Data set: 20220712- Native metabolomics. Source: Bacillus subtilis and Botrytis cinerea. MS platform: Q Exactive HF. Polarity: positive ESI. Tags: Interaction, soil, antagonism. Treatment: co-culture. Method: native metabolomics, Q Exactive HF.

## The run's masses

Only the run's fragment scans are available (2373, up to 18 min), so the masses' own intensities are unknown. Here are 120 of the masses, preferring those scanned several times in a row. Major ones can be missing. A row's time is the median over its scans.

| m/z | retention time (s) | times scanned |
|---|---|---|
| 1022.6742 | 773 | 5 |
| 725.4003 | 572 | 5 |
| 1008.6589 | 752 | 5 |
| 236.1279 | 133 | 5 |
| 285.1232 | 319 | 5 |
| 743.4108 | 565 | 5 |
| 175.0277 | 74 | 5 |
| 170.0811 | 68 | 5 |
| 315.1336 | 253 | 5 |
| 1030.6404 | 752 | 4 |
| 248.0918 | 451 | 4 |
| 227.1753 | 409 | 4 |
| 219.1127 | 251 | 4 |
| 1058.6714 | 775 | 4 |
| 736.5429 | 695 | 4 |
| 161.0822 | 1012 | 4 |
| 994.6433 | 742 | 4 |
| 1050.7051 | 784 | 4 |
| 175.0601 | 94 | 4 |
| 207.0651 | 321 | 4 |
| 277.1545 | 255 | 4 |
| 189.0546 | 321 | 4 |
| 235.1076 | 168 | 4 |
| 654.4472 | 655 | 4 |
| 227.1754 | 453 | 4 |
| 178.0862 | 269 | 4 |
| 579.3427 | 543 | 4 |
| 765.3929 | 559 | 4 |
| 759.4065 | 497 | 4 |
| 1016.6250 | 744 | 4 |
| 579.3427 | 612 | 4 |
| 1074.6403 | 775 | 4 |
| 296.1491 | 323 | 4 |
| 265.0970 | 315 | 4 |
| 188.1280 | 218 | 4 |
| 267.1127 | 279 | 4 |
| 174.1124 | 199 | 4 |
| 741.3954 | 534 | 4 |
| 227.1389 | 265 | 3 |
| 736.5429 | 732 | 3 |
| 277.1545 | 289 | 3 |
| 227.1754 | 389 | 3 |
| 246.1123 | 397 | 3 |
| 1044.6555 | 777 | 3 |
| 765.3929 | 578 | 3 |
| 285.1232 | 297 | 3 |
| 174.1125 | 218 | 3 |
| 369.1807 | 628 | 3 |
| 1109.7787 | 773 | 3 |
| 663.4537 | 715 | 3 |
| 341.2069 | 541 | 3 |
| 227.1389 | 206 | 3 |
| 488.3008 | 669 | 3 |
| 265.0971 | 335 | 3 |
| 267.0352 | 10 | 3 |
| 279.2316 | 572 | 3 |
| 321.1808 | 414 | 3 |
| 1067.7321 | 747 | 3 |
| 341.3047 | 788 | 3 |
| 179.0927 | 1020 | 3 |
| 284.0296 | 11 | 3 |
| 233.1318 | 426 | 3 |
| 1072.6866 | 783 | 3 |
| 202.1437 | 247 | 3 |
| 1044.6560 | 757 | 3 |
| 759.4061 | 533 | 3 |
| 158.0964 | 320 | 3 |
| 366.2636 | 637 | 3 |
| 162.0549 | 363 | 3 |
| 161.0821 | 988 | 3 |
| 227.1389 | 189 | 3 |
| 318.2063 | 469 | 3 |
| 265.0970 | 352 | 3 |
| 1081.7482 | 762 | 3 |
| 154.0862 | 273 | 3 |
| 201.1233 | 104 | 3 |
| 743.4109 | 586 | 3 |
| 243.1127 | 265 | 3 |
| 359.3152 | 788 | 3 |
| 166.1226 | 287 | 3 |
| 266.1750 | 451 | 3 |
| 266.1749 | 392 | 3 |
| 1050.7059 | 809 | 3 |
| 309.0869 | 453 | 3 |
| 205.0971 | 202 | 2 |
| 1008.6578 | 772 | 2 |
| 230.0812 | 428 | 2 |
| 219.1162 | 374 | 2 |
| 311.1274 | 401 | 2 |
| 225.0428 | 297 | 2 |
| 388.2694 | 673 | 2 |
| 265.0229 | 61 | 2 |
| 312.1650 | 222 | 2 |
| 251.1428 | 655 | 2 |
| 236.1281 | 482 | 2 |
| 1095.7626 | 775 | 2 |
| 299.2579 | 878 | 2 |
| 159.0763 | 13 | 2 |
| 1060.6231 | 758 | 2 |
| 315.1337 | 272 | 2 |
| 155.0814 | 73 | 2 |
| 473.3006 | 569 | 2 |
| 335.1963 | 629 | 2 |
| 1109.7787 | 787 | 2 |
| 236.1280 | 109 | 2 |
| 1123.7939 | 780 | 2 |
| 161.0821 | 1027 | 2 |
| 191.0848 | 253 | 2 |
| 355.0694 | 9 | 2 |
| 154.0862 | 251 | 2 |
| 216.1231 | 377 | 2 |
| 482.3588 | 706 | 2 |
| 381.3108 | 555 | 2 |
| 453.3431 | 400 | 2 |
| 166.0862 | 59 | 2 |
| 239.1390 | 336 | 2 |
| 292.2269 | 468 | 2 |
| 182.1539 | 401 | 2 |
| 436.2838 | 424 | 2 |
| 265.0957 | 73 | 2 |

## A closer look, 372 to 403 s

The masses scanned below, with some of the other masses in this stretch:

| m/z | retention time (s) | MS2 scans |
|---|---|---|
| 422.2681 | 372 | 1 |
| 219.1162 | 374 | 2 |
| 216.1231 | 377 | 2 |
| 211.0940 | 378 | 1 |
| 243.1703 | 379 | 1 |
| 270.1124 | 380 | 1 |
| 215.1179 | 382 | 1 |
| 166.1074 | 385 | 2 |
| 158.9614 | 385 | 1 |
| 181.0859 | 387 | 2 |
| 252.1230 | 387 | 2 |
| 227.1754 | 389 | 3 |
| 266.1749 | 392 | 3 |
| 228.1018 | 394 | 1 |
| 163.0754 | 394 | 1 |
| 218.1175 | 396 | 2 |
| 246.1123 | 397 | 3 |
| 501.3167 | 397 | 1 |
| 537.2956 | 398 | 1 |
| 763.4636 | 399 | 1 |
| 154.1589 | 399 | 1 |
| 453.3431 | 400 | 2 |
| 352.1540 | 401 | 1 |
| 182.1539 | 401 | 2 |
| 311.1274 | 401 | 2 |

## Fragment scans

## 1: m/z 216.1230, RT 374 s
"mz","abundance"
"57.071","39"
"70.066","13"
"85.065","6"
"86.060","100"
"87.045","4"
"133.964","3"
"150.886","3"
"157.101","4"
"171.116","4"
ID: Ion C10H18NO4+, likely [M+H]+ of C10H17NO4; structure open. Estimated probability 0.98. Class: Carboxylic acids and derivatives.
Candidates for C10H17NO4 [M+H]+, with the chance of each: 0.09 CC(C)CC(=O)C(=O)NCCCC(=O)O (in silico); 0.07 CCC(C)C(=O)C(=O)NCCCC(=O)O (in silico); 0.84 other
Assigned peaks: m/z 57.071 C4H9+; m/z 70.066 C4H8N+; m/z 85.065 C5H9O+; m/z 86.060 C4H8NO+

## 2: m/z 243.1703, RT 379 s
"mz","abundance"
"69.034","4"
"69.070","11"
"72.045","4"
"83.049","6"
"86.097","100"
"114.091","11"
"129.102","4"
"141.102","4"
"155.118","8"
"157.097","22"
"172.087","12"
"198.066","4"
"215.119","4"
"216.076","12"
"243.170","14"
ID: Ion C12H23N2O3+, likely [M+H]+ of C12H22N2O3; structure open. Estimated probability 0.90.
Assigned peaks: m/z 69.070 C5H9+; m/z 83.049 C5H7O+; m/z 86.097 C5H12N+; m/z 114.091 C6H12NO+; m/z 129.102 C6H13N2O+; m/z 141.102 C7H13N2O+; m/z 155.118 C8H15N2O+ (loss of C4H8O2); m/z 157.097 C7H13N2O2+ (loss of C5H10O); m/z 243.170 precursor

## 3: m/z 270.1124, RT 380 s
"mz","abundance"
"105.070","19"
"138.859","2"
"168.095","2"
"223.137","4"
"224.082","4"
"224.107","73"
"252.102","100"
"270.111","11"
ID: Ion C16H16NO3+, likely [M+H]+ of C16H15NO3; structure open. Estimated probability 0.98.
Assigned peaks: m/z 105.070 C8H9+; m/z 224.107 C15H14NO+ (loss of CH2O2); m/z 252.102 C16H14NO2+ (loss of H2O); m/z 270.111 precursor

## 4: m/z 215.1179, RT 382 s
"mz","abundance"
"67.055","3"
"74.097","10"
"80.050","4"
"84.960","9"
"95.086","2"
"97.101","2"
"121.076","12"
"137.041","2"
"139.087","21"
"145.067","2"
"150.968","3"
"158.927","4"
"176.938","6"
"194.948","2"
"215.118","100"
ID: Ion C13H15N2O+, likely [M+H]+ of C13H14N2O; structure open. Estimated probability 0.72.
Assigned peaks: m/z 67.055 C5H7+; m/z 80.050 C5H6N+; m/z 95.086 C7H11+; m/z 121.076 C7H9N2+ (loss of C6H6O); m/z 139.087 C7H11N2O+ (loss of C6H4); m/z 215.118 precursor

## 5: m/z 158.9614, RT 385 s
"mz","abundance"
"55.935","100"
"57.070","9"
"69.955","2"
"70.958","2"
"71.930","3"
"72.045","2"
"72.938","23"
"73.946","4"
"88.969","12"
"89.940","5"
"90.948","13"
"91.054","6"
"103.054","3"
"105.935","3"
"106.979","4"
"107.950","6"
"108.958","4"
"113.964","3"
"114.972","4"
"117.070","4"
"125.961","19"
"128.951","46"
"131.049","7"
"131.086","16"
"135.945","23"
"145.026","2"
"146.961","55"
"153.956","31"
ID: Likely salt cluster ion. Estimated probability 0.80.

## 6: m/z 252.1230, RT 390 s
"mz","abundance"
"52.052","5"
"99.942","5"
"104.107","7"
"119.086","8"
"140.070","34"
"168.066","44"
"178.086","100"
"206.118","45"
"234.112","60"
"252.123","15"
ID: The ion is C13H18NO4+. Estimated probability 1.00.
Assigned peaks: m/z 104.107 C5H14NO+; m/z 119.086 C9H11+; m/z 140.070 C7H10NO2+; m/z 168.066 C8H10NO3+ (loss of C5H8O); m/z 178.086 C10H12NO2+ (loss of C3H6O2); m/z 206.118 C12H16NO2+ (loss of CH2O2); m/z 234.112 C13H16NO3+ (loss of H2O); m/z 252.123 precursor

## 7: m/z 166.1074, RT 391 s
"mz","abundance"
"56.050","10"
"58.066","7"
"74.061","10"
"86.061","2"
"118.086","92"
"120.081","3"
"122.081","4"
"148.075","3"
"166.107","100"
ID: The ion is C6H16NO4+. Estimated probability 1.00.
Assigned peaks: m/z 56.050 C3H6N+; m/z 58.066 C3H8N+; m/z 74.061 C3H8NO+ (loss of C3H8O3); m/z 118.086 C5H12NO2+ (loss of CH4O2); m/z 122.081 C4H12NO3+ (loss of C2H4O); m/z 166.107 precursor

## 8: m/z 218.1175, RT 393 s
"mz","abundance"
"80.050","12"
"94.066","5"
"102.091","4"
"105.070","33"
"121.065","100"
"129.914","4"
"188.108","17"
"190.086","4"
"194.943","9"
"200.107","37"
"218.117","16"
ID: Ion C13H16NO2+, likely [M+H]+ of C13H15NO2; structure open. Estimated probability 0.88.
Candidates for C13H15NO2 [M+H]+, with the chance of each: 0.14 OCc1cccn1CCc1ccc(O)cc1 (in silico); 0.05 [4-[[3-(hydroxymethyl)pyrrol-1-yl]methyl]phenyl]methanol, OCc1ccc(Cn2ccc(CO)c2)cc1; 0.81 other
Assigned peaks: m/z 80.050 C5H6N+; m/z 94.066 C6H8N+; m/z 105.070 C8H9+; m/z 121.065 C8H9O+ (loss of C5H7NO); m/z 188.108 C12H14NO+ (loss of CH2O); m/z 190.086 C11H12NO2+ (loss of C2H4); m/z 200.107 C13H14NO+ (loss of H2O); m/z 218.117 precursor

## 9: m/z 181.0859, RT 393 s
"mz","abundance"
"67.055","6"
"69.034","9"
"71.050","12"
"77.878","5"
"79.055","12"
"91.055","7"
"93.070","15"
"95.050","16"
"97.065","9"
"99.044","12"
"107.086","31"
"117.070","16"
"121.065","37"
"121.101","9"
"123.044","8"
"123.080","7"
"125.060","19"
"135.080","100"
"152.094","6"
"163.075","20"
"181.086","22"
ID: The ion is C10H13O3+. Estimated probability 1.00.
Assigned peaks: m/z 67.055 C5H7+; m/z 69.034 C4H5O+; m/z 71.050 C4H7O+; m/z 79.055 C6H7+; m/z 91.055 C7H7+ (loss of C3H6O3); m/z 93.070 C7H9+ (loss of C3H4O3); m/z 95.050 C6H7O+ (loss of C4H6O2); m/z 97.065 C6H9O+ (loss of C4H4O2); m/z 99.044 C5H7O2+ (loss of C5H6O); m/z 107.086 C8H11+ (loss of C2H2O3); m/z 117.070 C9H9+ (loss of CH2O2 + H2O); m/z 121.065 C8H9O+ (loss of C2H4O2); m/z 123.044 C7H7O2+ (loss of C3H6O); m/z 125.060 C7H9O2+ (loss of C3H4O); m/z 135.080 C9H11O+ (loss of CH2O2); m/z 163.075 C10H11O2+ (loss of H2O); m/z 181.086 precursor

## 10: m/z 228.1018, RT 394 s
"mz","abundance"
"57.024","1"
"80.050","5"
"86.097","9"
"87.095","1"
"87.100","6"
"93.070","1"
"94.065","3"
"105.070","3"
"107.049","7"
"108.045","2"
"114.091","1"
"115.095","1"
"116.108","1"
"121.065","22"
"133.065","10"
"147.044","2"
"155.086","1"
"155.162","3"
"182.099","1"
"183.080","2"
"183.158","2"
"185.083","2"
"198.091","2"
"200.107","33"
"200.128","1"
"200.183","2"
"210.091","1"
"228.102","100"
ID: The ion is C14H14NO2+. Estimated probability 0.99.
Assigned peaks: m/z 80.050 C5H6N+; m/z 93.070 C7H9+; m/z 94.065 C6H8N+; m/z 105.070 C8H9+; m/z 107.049 C7H7O+; m/z 108.045 C6H6NO+; m/z 121.065 C8H9O+; m/z 133.065 C9H9O+ (loss of C5H5NO); m/z 147.044 C9H7O2+ (loss of C5H7N); m/z 183.080 C13H11O+ (loss of CH3NO); m/z 198.091 C13H12NO+ (loss of CH2O); m/z 200.107 C13H14NO+ (loss of CO); m/z 228.102 precursor

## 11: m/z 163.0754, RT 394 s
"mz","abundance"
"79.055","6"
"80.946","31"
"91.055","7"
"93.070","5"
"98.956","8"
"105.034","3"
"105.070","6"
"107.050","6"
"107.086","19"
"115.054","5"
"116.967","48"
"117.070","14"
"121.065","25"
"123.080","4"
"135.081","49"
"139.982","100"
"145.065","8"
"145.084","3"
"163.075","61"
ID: The ion is C10H11O2+. This ion alone may not settle the call.

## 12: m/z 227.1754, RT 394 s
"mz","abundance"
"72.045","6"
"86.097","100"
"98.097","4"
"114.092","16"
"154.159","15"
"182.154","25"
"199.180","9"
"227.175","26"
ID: The ion is C12H23N2O2+. Estimated probability 1.00. Class: Carboxylic acids and derivatives.
Assigned peaks: m/z 72.045 C3H6NO+; m/z 86.097 C5H12N+; m/z 98.097 C6H12N+; m/z 114.092 C6H12NO+; m/z 154.159 C10H20N+ (loss of C2H3NO2); m/z 182.154 C11H20NO+ (loss of CH3NO); m/z 199.180 C11H23N2O+ (loss of CO); m/z 227.175 precursor

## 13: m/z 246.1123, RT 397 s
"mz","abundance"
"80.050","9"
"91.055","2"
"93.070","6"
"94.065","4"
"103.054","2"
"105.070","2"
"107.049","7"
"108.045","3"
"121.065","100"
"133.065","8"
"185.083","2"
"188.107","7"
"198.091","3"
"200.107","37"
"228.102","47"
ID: The ion is C14H16NO3+. Estimated probability 1.00.
Assigned peaks: m/z 80.050 C5H6N+; m/z 93.070 C7H9+; m/z 107.049 C7H7O+; m/z 121.065 C8H9O+; m/z 133.065 C9H9O+; m/z 188.107 C12H14NO+ (loss of C2H2O2); m/z 200.107 C13H14NO+ (loss of CH2O2); m/z 228.102 C14H14NO2+ (loss of H2O)

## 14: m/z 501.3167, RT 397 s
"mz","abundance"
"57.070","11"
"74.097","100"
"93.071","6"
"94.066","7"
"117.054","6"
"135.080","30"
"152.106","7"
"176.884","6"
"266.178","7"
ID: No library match. No confident formula. Small ions: 135.080 C9H11O+, 74.097 C4H12N+, 57.070 C4H9+.

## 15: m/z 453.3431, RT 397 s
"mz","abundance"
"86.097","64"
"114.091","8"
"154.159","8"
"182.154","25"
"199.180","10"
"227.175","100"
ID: The ion is C24H45N4O4+. Estimated probability 0.99. Class: Carboxylic acids and derivatives.
Assigned peaks: m/z 86.097 C5H12N+; m/z 114.091 C6H12NO+; m/z 154.159 C10H20N+; m/z 182.154 C11H20NO+; m/z 199.180 C11H23N2O+; m/z 227.175 C12H23N2O2+

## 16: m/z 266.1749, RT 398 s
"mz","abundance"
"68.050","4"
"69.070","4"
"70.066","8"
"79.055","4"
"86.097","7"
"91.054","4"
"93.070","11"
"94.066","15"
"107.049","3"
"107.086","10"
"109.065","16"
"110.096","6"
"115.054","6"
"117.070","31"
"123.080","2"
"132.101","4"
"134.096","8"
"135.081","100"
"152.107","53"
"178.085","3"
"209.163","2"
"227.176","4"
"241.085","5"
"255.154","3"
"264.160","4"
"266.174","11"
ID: The ion is C15H24NO3+. Estimated probability 1.00.
Assigned peaks: m/z 68.050 C4H6N+; m/z 70.066 C4H8N+; m/z 86.097 C5H12N+; m/z 93.070 C7H9+; m/z 94.066 C6H8N+; m/z 107.086 C8H11+; m/z 109.065 C7H9O+; m/z 110.096 C7H12N+; m/z 115.054 C9H7+; m/z 117.070 C9H9+; m/z 132.101 C6H14NO2+; m/z 134.096 C9H12N+; m/z 135.081 C9H11O+; m/z 152.107 C9H14NO+; m/z 266.174 precursor

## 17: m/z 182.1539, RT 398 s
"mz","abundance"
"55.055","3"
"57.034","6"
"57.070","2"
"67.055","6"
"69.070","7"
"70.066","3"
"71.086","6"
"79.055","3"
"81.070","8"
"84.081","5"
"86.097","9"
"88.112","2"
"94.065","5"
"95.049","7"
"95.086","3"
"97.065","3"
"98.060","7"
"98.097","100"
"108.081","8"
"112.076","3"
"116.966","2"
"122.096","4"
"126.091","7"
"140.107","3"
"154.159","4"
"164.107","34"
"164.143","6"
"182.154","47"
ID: The ion is C11H20NO+. May be an in-source fragment. Estimated probability 0.97.
Assigned peaks: m/z 57.034 C3H5O+; m/z 67.055 C5H7+; m/z 69.070 C5H9+; m/z 71.086 C5H11+; m/z 81.070 C6H9+; m/z 84.081 C5H10N+ (loss of C6H10O); m/z 86.097 C5H12N+ (loss of C6H8O); m/z 94.065 C6H8N+ (loss of C5H12O); m/z 95.049 C6H7O+ (loss of C5H13N); m/z 98.060 C5H8NO+ (loss of C6H12); m/z 98.097 C6H12N+ (loss of C5H8O); m/z 108.081 C7H10N+ (loss of C4H10O); m/z 122.096 C8H12N+ (loss of C3H8O); m/z 126.091 C7H12NO+ (loss of C4H8); m/z 164.143 C11H18N+ (loss of H2O); m/z 182.154 precursor

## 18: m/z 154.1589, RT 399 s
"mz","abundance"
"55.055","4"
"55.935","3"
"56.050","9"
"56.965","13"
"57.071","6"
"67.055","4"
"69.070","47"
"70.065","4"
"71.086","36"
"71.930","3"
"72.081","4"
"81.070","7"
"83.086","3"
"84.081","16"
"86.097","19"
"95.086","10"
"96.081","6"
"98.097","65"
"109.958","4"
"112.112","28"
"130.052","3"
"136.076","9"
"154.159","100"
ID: The ion is C10H20N+. Estimated probability 1.00.
Assigned peaks: m/z 55.055 C4H7+ (loss of C6H13N); m/z 56.050 C3H6N+ (loss of C7H14); m/z 57.071 C4H9+ (loss of C6H11N); m/z 67.055 C5H7+ (loss of C5H13N); m/z 69.070 C5H9+ (loss of C5H11N); m/z 70.065 C4H8N+ (loss of C6H12); m/z 71.086 C5H11+ (loss of C5H9N); m/z 72.081 C4H10N+ (loss of C6H10); m/z 81.070 C6H9+ (loss of C4H11N); m/z 83.086 C6H11+ (loss of C4H9N); m/z 84.081 C5H10N+ (loss of C5H10); m/z 86.097 C5H12N+ (loss of C5H8); m/z 95.086 C7H11+ (loss of C3H9N); m/z 96.081 C6H10N+ (loss of C4H10); m/z 98.097 C6H12N+ (loss of C4H8); m/z 112.112 C7H14N+ (loss of C3H6); m/z 154.159 precursor

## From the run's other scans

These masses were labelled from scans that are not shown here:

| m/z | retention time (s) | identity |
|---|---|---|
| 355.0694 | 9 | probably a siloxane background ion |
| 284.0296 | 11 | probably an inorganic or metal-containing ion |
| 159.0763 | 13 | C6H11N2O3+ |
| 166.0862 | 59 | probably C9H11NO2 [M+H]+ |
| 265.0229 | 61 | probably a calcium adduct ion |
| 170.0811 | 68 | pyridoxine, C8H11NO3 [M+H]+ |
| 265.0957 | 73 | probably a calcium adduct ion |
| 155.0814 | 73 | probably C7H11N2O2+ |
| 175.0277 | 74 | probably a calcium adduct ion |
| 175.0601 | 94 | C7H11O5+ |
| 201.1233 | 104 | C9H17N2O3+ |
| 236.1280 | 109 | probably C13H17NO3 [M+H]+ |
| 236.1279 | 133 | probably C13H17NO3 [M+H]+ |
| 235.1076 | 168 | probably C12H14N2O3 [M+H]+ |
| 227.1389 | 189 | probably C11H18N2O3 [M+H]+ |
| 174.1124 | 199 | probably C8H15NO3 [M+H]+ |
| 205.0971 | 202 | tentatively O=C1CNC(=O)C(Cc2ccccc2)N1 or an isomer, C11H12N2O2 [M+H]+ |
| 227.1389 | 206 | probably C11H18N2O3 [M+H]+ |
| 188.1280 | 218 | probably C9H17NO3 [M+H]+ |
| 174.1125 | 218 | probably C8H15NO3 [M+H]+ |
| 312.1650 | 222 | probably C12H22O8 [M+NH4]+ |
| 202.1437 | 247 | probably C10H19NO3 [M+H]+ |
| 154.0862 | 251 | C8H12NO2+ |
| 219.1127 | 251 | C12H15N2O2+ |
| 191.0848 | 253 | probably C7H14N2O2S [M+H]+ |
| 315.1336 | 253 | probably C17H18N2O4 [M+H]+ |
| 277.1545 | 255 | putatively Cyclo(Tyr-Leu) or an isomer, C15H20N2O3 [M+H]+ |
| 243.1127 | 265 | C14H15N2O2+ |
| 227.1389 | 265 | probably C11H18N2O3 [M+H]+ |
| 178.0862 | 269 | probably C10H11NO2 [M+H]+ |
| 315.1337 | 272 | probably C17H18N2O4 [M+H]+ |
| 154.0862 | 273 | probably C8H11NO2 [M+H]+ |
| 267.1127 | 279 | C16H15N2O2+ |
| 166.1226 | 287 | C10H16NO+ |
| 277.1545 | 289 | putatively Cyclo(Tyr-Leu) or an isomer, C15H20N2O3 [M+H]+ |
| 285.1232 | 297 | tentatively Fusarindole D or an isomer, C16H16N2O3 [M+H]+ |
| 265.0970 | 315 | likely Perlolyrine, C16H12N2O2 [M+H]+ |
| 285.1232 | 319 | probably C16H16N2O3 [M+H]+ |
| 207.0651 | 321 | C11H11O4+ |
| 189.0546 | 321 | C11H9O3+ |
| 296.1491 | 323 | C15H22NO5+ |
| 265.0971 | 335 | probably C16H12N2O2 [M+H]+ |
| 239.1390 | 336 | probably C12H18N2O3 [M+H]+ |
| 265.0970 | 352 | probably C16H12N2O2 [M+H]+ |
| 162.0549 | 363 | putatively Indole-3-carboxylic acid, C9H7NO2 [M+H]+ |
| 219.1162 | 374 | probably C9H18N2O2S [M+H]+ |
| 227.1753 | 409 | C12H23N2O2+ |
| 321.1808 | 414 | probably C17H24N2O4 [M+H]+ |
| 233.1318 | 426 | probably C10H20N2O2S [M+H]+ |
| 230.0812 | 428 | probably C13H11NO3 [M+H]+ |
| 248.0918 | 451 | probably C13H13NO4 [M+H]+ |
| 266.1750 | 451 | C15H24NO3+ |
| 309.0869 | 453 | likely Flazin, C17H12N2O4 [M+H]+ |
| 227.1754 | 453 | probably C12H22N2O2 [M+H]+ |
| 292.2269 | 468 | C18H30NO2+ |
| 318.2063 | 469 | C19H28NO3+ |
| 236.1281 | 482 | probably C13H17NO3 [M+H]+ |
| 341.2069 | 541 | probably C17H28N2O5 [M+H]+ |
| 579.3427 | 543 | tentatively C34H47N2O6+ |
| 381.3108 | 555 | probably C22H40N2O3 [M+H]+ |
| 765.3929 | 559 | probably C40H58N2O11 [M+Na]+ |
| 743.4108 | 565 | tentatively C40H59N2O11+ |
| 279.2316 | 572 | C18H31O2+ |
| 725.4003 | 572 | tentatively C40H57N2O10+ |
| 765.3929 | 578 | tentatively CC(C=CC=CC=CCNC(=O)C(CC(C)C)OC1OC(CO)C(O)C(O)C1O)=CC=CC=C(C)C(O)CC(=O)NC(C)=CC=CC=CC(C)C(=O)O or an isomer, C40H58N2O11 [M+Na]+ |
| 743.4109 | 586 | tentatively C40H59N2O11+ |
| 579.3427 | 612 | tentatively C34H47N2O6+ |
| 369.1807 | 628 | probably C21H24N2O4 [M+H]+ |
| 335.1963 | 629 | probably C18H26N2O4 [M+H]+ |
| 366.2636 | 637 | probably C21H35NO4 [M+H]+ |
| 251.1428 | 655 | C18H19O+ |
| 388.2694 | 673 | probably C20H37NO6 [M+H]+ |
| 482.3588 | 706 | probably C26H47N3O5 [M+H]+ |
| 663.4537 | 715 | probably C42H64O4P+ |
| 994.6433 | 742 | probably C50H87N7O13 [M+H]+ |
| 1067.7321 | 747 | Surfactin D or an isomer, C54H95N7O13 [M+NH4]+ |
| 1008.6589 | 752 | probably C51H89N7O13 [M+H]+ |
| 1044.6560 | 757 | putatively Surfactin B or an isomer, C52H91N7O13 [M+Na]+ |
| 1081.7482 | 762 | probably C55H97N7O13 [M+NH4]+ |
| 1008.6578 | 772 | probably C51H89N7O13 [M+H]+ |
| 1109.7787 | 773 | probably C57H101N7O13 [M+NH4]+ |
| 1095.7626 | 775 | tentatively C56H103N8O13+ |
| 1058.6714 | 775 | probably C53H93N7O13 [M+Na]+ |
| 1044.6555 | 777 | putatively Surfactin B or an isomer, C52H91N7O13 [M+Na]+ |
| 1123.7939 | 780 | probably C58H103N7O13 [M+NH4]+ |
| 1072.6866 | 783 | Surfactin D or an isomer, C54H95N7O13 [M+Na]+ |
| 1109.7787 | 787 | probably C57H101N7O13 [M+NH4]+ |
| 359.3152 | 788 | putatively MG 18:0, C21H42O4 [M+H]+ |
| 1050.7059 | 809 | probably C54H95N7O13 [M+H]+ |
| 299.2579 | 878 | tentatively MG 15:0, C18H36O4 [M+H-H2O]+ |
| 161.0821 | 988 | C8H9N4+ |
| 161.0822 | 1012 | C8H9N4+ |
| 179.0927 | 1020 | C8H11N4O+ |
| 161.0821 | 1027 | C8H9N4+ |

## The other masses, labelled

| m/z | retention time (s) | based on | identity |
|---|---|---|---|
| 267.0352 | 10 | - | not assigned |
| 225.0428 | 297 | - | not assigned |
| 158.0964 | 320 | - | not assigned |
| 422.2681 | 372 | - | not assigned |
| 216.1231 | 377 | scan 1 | probably C10H17NO4 [M+H]+ |
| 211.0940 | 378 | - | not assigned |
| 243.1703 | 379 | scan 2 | probably C12H22N2O3 [M+H]+ |
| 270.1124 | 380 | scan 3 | probably C16H15NO3 [M+H]+ |
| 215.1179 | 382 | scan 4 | probably C13H14N2O [M+H]+ |
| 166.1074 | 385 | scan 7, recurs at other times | C6H16NO4+ (perhaps background, or a peak's tail) |
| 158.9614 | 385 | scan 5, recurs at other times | probably a salt cluster ion (perhaps background, or a peak's tail) |
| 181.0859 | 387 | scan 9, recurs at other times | C10H13O3+ (perhaps background, or a peak's tail) |
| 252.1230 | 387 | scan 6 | C13H18NO4+ |
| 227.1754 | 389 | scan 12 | C12H23N2O2+ |
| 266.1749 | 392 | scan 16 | C15H24NO3+ |
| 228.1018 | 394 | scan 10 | C14H14NO2+ |
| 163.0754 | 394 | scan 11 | probably C10H11O2+ |
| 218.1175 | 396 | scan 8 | probably C13H15NO2 [M+H]+ |
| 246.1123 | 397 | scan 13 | C14H16NO3+ |
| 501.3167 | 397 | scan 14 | not assigned |
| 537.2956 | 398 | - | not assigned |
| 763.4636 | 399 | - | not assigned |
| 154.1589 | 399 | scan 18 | C10H20N+ |
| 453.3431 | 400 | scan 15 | C24H45N4O4+ |
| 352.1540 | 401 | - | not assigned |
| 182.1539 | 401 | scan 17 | C11H20NO+ |
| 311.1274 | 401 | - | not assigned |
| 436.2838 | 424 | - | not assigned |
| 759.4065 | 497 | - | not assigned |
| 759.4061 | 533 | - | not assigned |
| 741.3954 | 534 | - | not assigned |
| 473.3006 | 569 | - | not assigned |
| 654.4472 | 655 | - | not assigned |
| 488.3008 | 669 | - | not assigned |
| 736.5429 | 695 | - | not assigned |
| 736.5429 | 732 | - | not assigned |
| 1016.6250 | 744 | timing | probably [M+Na]+ of the molecule that gives 994.6433 (C50H87N7O13) |
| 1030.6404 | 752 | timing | probably [M+Na]+ of the molecule that gives 1008.6589 (C51H89N7O13) |
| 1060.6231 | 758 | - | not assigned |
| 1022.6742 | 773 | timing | probably [M+H]+ of the molecule that gives 1044.6555 (putatively Surfactin B or an isomer) |
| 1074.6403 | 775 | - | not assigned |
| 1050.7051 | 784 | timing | probably [M+H]+ of the molecule that gives 1072.6866 (Surfactin D or an isomer) |
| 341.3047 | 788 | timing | probably [M+H-H2O]+ of the molecule that gives 359.3152 (putatively MG 18:0) |

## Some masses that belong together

- At 742 s, 2 masses probably come from one molecule, C50H87N7O13: 994.6433 [M+H]+ and 1016.6250 [M+Na]+.
- At 752 s, 2 masses probably come from one molecule, C51H89N7O13: 1008.6589 [M+H]+ and 1030.6404 [M+Na]+.
- At 777 s, 2 masses probably come from one molecule, putatively Surfactin B or an isomer (C52H91N7O13): 1044.6555 [M+Na]+ and 1022.6742 [M+H]+.
- At 783 s, 2 masses probably come from one molecule, Surfactin D or an isomer (C54H95N7O13): 1072.6866 [M+Na]+ and 1050.7051 [M+H]+.
- At 788 s, 2 masses probably come from one molecule, putatively MG 18:0 (C21H42O4): 359.3152 [M+H]+ and 341.3047 [M+H-H2O]+.